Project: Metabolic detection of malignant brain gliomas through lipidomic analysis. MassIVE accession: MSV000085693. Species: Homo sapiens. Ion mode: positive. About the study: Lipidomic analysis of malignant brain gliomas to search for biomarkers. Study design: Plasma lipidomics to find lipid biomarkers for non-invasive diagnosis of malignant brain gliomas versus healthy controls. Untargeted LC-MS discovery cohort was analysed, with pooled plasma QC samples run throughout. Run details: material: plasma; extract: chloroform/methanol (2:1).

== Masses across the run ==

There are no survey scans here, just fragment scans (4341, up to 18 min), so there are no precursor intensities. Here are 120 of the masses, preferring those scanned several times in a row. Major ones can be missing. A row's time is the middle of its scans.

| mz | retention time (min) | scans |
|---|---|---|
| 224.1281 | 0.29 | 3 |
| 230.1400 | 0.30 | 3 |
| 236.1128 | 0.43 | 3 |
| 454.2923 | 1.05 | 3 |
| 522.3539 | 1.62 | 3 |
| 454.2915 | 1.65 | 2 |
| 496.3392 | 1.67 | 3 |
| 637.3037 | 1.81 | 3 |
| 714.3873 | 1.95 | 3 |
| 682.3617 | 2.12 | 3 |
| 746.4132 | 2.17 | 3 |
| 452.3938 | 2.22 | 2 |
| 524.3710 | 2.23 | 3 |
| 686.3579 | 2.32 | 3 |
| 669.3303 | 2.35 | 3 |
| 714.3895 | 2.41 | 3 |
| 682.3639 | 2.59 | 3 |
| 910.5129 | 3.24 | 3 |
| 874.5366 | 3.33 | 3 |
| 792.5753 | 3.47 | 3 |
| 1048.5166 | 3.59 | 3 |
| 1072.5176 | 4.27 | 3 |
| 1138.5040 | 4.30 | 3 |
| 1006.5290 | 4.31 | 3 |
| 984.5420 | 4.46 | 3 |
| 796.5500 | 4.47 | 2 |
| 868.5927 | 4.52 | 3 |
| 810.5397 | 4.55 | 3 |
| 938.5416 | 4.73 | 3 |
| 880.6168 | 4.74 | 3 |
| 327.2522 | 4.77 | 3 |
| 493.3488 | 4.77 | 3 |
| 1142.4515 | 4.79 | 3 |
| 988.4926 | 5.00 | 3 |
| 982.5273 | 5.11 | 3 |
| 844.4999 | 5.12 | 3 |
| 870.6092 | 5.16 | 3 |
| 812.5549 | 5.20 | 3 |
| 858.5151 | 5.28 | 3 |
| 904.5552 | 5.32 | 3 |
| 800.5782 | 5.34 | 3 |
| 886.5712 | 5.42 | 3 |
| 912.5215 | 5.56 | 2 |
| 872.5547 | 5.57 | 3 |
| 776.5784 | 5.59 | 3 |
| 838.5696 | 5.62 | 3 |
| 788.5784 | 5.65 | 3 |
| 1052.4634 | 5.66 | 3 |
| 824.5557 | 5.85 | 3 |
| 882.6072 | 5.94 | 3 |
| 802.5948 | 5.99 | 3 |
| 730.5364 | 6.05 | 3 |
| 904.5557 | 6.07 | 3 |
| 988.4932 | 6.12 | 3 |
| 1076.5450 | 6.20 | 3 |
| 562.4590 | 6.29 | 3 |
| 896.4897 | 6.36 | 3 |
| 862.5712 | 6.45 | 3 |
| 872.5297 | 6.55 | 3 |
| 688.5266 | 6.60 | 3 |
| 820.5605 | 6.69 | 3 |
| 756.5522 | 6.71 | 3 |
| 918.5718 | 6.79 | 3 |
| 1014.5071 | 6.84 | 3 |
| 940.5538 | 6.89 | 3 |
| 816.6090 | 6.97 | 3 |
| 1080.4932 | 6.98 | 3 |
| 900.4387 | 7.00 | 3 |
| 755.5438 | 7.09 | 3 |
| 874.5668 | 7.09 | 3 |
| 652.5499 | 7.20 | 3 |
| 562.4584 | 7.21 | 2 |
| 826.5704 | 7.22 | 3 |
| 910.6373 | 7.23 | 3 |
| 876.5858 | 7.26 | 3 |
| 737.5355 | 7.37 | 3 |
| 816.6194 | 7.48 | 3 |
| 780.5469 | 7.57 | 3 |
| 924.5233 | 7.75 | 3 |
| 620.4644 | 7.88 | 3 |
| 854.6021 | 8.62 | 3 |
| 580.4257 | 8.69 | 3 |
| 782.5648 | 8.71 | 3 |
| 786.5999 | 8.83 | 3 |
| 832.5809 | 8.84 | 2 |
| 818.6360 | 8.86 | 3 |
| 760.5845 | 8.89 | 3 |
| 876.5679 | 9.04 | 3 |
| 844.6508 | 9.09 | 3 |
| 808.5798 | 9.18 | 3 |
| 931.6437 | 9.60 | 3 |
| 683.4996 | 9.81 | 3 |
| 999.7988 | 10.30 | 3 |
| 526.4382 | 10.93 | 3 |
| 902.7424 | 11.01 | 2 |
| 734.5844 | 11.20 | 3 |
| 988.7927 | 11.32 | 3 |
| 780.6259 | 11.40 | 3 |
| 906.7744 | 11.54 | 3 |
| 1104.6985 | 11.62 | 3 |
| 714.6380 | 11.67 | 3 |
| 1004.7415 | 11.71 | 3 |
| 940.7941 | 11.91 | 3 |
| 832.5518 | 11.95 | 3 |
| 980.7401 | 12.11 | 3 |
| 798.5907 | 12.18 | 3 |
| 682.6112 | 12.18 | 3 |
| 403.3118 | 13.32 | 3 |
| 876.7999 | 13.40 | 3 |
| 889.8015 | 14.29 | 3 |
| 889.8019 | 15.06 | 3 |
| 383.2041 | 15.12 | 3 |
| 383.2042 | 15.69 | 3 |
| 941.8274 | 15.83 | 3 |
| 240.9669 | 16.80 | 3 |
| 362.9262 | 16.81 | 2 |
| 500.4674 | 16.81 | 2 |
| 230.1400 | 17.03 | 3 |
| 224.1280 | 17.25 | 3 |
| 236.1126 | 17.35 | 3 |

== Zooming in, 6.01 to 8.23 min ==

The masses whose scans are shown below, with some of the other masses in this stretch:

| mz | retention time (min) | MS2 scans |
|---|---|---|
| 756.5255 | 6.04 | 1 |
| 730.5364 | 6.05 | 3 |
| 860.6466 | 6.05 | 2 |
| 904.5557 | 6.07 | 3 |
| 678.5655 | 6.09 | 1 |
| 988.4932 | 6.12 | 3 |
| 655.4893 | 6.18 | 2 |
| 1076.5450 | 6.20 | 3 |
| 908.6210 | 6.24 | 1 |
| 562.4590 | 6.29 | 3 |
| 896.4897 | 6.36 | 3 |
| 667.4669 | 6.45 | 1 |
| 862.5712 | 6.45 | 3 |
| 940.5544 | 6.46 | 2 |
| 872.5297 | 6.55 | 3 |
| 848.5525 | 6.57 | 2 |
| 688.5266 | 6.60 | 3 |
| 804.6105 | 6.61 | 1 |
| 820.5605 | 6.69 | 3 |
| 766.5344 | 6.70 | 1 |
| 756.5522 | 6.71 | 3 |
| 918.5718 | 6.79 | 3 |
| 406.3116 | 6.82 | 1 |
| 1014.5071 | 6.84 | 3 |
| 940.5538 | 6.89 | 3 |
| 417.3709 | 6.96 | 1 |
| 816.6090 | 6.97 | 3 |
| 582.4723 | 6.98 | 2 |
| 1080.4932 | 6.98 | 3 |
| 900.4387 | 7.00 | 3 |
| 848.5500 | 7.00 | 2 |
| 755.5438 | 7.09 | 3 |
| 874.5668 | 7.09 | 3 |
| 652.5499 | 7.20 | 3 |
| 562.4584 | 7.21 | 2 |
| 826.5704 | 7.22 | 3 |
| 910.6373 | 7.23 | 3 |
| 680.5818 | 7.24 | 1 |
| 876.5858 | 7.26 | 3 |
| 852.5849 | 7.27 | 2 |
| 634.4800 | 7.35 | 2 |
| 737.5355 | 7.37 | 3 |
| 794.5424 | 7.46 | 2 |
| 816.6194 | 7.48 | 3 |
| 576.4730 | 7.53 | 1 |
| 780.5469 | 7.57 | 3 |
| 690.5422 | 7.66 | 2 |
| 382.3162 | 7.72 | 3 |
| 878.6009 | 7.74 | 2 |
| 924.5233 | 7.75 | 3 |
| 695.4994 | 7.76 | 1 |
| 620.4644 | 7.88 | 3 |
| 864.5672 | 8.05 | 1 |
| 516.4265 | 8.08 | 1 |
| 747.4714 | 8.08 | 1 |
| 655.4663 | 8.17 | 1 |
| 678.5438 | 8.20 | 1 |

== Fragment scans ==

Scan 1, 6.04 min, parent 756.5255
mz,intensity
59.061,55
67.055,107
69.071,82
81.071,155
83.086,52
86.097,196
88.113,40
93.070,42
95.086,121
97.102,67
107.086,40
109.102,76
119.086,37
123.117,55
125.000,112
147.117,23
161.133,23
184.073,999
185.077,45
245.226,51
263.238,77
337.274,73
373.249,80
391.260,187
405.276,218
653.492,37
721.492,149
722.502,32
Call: Neutral losses: H2O + NH3 to 721.492. Low-mass fragments fit 123.117 C9H15+, 109.102 C8H13+, 97.102 C7H13+, 95.086 C7H11+, 86.097 C5H12N+, 83.086 C6H11+, 81.071 C6H9+, 69.071 C5H9+, 67.055 C5H7+, 59.061 C2H7N2+.

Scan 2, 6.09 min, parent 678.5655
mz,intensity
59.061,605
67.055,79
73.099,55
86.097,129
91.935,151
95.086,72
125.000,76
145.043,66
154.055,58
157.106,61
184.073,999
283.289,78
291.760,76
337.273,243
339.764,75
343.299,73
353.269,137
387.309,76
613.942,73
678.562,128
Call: Low-mass fragments fit 95.086 C7H11+, 86.097 C5H12N+, 67.055 C5H7+, 59.061 C2H7N2+.

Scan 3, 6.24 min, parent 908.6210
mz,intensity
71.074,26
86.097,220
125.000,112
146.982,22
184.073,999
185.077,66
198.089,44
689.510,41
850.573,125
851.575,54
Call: Tentatively the lipid PC 46:11 (C54H86NO8P, [M+H]+). (p = 0.65).
Peak assignments: 850.573: C51H81NO7P+ (C3H6O lost) | 198.089: C6H17NO4P+ | 125.000: C2H6O4P+ | 86.097: C5H12N+

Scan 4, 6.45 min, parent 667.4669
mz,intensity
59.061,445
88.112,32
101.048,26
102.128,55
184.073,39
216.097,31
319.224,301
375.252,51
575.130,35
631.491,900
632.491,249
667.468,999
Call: Neutral losses: HCl to 631.491. Low-mass fragments fit 102.128 C6H16N+, 59.061 C2H7N2+.

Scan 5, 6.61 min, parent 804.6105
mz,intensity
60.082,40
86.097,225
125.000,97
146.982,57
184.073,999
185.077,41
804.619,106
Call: Likely formula C44H86NO9P ([M+H]+, ion C44H87NO9P+). (p = 0.74).
Peak assignments: 804.619: C44H87NO9P+ precursor | 125.000: C2H6O4P+ | 86.097: C5H12N+ | 60.082: C3H10N+

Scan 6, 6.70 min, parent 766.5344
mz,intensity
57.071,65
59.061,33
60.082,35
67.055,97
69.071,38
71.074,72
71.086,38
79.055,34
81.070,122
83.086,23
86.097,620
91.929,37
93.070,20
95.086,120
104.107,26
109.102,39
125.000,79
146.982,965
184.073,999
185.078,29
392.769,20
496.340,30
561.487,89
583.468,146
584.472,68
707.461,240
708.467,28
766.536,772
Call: Best ion formula, uncertain: C41H78NNaO8P+. (p = 0.77).
Peak assignments: 766.536: C41H78NNaO8P+ precursor | 707.461: C38H69NaO8P+ (C3H9N lost) | 146.982: C2H5NaO4P+ | 95.086: C7H11+ | 86.097: C5H12N+ | 81.070: C6H9+ | 67.055: C5H7+ | 57.071: C4H9+

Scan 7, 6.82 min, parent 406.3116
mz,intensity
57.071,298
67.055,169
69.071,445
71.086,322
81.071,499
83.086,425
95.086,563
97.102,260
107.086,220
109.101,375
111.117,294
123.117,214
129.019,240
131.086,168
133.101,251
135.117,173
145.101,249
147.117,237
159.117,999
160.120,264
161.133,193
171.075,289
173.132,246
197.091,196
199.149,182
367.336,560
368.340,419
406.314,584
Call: Low-mass fragments fit 161.133 C12H17+, 159.117 C12H15+, 147.117 C11H15+, 145.101 C11H13+, 135.117 C10H15+, 133.101 C10H13+, 131.086 C10H11+, 123.117 C9H15+, 111.117 C8H15+, 109.101 C8H13+, 107.086 C8H11+, 97.102 C7H13+, 95.086 C7H11+, 83.086 C6H11+, 81.071 C6H9+, 71.086 C5H11+, 69.071 C5H9+, 67.055 C5H7+, 57.071 C4H9+.

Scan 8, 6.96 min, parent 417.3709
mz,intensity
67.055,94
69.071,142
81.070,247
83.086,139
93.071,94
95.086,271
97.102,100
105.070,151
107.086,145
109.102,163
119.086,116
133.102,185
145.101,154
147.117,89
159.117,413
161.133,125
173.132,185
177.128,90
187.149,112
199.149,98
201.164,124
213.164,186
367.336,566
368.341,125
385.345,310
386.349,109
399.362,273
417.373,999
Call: Best ion formula, uncertain: C28H49O2+. (p = 0.54).
Chance of each structure for C28H48O2 [M+H]+: COC1CCC2(C)C3CCC4(C)C(C(C)CCCC(C)C)CCC4C3CC3OC32C1 (0.10) | COC1CCC2(C)C(=CCC3C2CCC2(C)C(C(C)CCCC(C)C)CCC32)C1O (0.04) | COCC12CCC(O)CC1=CCC1C2CCC2(C)C(C(C)CCCC(C)C)CCC12 (0.03) | something else (0.83)
Peak assignments: 417.373: C28H49O2+ precursor | 399.362: C28H47O+ (H2O lost) | 367.336: C27H43+ | 213.164: C16H21+ | 201.164: C15H21+ | 199.149: C15H19+ | 187.149: C14H19+ | 177.128: C12H17O+ | 173.132: C13H17+ | 161.133: C12H17+ | 159.117: C12H15+ | 147.117: C11H15+ | 145.101: C11H13+ | 133.102: C10H13+ | 119.086: C9H11+ | 109.102: C8H13+ | 107.086: C8H11+ | 105.070: C8H9+ | 97.102: C7H13+ | 95.086: C7H11+ | 93.071: C7H9+ | 83.086: C6H11+ | 81.070: C6H9+ | 69.071: C5H9+ | 67.055: C5H7+

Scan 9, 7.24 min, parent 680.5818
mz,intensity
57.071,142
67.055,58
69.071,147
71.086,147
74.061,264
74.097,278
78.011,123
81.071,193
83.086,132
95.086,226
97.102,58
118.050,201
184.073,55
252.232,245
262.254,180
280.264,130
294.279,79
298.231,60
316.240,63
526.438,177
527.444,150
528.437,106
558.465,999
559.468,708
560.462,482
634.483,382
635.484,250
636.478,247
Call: Low-mass fragments fit 118.050 C4H8NO3+, 97.102 C7H13+, 95.086 C7H11+, 83.086 C6H11+, 81.071 C6H9+, 74.097 C4H12N+, 74.061 C3H8NO+, 71.086 C5H11+, 69.071 C5H9+, 67.055 C5H7+, 57.071 C4H9+.

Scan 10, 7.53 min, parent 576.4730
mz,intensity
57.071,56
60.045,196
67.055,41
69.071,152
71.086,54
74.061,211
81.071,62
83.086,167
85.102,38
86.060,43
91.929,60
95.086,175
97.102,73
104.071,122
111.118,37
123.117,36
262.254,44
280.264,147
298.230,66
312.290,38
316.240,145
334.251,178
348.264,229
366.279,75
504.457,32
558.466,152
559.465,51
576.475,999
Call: Neutral losses: H2O to 558.466. Low-mass fragments fit 123.117 C9H15+, 111.118 C8H15+, 104.071 C4H10NO2+, 97.102 C7H13+, 95.086 C7H11+, 86.060 C4H8NO+, 85.102 C6H13+, 83.086 C6H11+, 81.071 C6H9+, 74.061 C3H8NO+, 71.086 C5H11+, 69.071 C5H9+, 67.055 C5H7+, 60.045 C2H6NO+, 57.071 C4H9+. Formula candidates: C34H62N3O4+, score 0.12.

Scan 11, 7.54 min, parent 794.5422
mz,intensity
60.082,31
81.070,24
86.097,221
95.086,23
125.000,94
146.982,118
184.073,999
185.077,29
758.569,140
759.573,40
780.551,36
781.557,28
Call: Best ion formula, uncertain: C43H82KNO7P+.
Peak assignments: 86.097: C5H12N+

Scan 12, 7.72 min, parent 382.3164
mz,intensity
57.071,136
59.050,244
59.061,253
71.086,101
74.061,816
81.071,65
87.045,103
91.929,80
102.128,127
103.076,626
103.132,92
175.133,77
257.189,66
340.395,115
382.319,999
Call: Low-mass fragments fit 102.128 C6H16N+, 87.045 C4H7O2+, 81.071 C6H9+, 74.061 C3H8NO+, 71.086 C5H11+, 59.061 C2H7N2+, 59.050 C3H7O+, 57.071 C4H9+. Formula candidates: C20H40N5O2+, score 0.27.

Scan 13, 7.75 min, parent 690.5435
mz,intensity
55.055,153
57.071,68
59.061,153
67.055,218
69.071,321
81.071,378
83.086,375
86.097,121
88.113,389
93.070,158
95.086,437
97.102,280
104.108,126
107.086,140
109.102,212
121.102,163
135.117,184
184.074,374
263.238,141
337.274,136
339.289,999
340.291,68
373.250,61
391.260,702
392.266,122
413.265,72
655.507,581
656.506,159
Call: Probably PC O-30:1, C38H76NO7P, as [M+H]+. This scan alone may not settle the call. (p = 0.82).
Peak assignments: 656.506: C37H71NO6P+ | 655.507: C38H72O6P+ (H2O + NH3 lost) | 413.265: C19H42O7P+ | 391.260: C20H40O5P+ | 373.250: C20H38O4P+ | 339.289: C21H39O3+ | 337.274: C21H37O3+ | 263.238: C18H31O+ | 135.117: C10H15+ | 121.102: C9H13+ | 109.102: C8H13+ | 107.086: C8H11+ | 104.108: C5H14NO+ | 97.102: C7H13+ | 95.086: C7H11+ | 93.070: C7H9+ | 88.113: C5H14N+ | 86.097: C5H12N+ | 83.086: C6H11+ | 81.071: C6H9+ | 69.071: C5H9+ | 67.055: C5H7+ | 57.071: C4H9+ | 55.055: C4H7+

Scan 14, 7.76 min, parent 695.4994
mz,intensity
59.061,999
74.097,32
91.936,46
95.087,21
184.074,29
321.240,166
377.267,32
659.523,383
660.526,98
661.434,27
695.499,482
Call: Best ion formula, uncertain: C38H73NaO7P+. This ion alone may not settle the call. Much of the strong signal is not assigned to this ion.

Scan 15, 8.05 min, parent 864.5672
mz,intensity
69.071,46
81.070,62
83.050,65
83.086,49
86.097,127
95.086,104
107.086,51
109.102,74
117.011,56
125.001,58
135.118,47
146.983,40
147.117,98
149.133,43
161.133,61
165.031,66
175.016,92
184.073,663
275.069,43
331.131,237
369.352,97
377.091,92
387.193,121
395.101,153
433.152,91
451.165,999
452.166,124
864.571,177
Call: Best ion formula, uncertain: C46H84NNaO10P+. This ion alone may not settle the call. (p = 0.61).
Peak assignments: 864.571: C46H84NNaO10P+ precursor | 161.133: C12H17+ | 149.133: C11H17+ | 147.117: C11H15+ | 135.118: C10H15+ | 109.102: C8H13+ | 107.086: C8H11+ | 95.086: C7H11+ | 86.097: C5H12N+ | 83.086: C6H11+ | 83.050: C5H7O+ | 81.070: C6H9+ | 69.071: C5H9+

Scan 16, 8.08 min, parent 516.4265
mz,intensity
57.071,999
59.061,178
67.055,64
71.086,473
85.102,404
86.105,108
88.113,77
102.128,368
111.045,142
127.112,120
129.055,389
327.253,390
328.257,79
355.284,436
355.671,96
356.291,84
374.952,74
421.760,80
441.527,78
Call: Formula candidates: C29H58NO6+, score 0.65. Under C29H58NO6+: assigned product ions: 355.284 C21H39O4+, 327.253 C19H35O4+, 129.055 C6H9O3+, 127.112 C8H15O+, 111.045 C6H7O2+, 85.102 C6H13+, 71.086 C5H11+, 67.055 C5H7+, 57.071 C4H9+.

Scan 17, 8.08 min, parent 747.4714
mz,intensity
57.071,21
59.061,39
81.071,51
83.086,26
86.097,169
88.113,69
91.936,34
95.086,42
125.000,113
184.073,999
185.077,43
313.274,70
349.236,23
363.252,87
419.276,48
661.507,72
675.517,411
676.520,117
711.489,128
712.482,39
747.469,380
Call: Low-mass fragments fit 88.113 C5H14N+, 86.097 C5H12N+, 81.071 C6H9+.

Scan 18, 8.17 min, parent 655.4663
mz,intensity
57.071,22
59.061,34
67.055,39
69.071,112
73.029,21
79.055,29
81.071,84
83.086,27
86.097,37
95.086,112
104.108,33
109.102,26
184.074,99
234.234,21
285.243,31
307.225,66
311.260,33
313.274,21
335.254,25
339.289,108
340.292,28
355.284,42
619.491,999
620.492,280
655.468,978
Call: Neutral losses: HCl to 619.491. Low-mass fragments fit 95.086 C7H11+, 81.071 C6H9+, 69.071 C5H9+.

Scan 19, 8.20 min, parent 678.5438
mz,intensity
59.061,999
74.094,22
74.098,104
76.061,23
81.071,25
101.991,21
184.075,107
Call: Low-mass fragments fit 74.098 C4H12N+, 59.061 C2H7N2+.

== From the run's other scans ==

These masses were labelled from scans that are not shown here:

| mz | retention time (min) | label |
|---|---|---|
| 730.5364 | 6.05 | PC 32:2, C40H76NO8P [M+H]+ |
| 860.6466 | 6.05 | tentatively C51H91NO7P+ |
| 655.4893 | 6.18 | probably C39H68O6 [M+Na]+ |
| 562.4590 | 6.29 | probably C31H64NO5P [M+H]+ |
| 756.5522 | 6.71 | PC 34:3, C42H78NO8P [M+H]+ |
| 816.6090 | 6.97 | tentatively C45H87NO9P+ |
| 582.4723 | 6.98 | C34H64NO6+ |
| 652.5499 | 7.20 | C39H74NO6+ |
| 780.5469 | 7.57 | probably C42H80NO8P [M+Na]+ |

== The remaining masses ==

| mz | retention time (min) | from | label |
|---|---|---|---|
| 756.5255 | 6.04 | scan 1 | not assigned |
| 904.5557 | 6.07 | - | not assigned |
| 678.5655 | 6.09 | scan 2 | not assigned |
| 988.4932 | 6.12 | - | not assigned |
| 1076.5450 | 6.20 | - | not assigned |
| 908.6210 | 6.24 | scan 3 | tentatively PC 46:11, C54H86NO8P [M+H]+ |
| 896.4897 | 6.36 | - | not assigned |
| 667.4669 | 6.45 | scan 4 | not assigned |
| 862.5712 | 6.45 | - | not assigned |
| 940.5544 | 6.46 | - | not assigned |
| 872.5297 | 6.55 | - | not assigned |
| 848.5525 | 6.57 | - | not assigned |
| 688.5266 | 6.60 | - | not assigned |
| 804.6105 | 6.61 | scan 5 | probably C44H86NO9P [M+H]+ |
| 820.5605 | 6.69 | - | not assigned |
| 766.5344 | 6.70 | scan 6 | tentatively C41H78NNaO8P+ |
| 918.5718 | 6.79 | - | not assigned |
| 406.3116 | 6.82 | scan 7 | not assigned |
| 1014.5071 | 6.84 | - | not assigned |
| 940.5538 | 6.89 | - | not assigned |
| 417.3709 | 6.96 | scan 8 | tentatively C28H49O2+ |
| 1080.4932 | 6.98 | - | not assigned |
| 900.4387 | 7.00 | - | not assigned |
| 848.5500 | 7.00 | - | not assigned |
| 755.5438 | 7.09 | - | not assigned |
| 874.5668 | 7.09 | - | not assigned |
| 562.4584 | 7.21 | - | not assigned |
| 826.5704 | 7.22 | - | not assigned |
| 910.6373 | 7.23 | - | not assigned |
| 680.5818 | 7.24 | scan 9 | not assigned |
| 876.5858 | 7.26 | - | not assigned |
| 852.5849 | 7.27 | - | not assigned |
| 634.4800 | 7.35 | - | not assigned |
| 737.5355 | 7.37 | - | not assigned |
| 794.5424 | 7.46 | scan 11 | tentatively C43H82KNO7P+ |
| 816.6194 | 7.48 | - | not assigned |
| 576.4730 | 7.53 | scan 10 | not assigned |
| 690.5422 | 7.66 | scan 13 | likely PC O-30:1, C38H76NO7P [M+H]+ |
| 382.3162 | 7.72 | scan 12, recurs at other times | not assigned (perhaps background, or a peak's tail) |
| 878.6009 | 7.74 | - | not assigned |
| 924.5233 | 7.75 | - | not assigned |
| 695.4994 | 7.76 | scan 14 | tentatively C38H73NaO7P+ (the spectrum may be mixed) |
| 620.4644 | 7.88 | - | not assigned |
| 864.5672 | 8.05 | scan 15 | tentatively C46H84NNaO10P+ |
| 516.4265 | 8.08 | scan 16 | not assigned |
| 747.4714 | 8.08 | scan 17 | not assigned |
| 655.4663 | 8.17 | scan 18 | not assigned |
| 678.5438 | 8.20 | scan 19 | not assigned |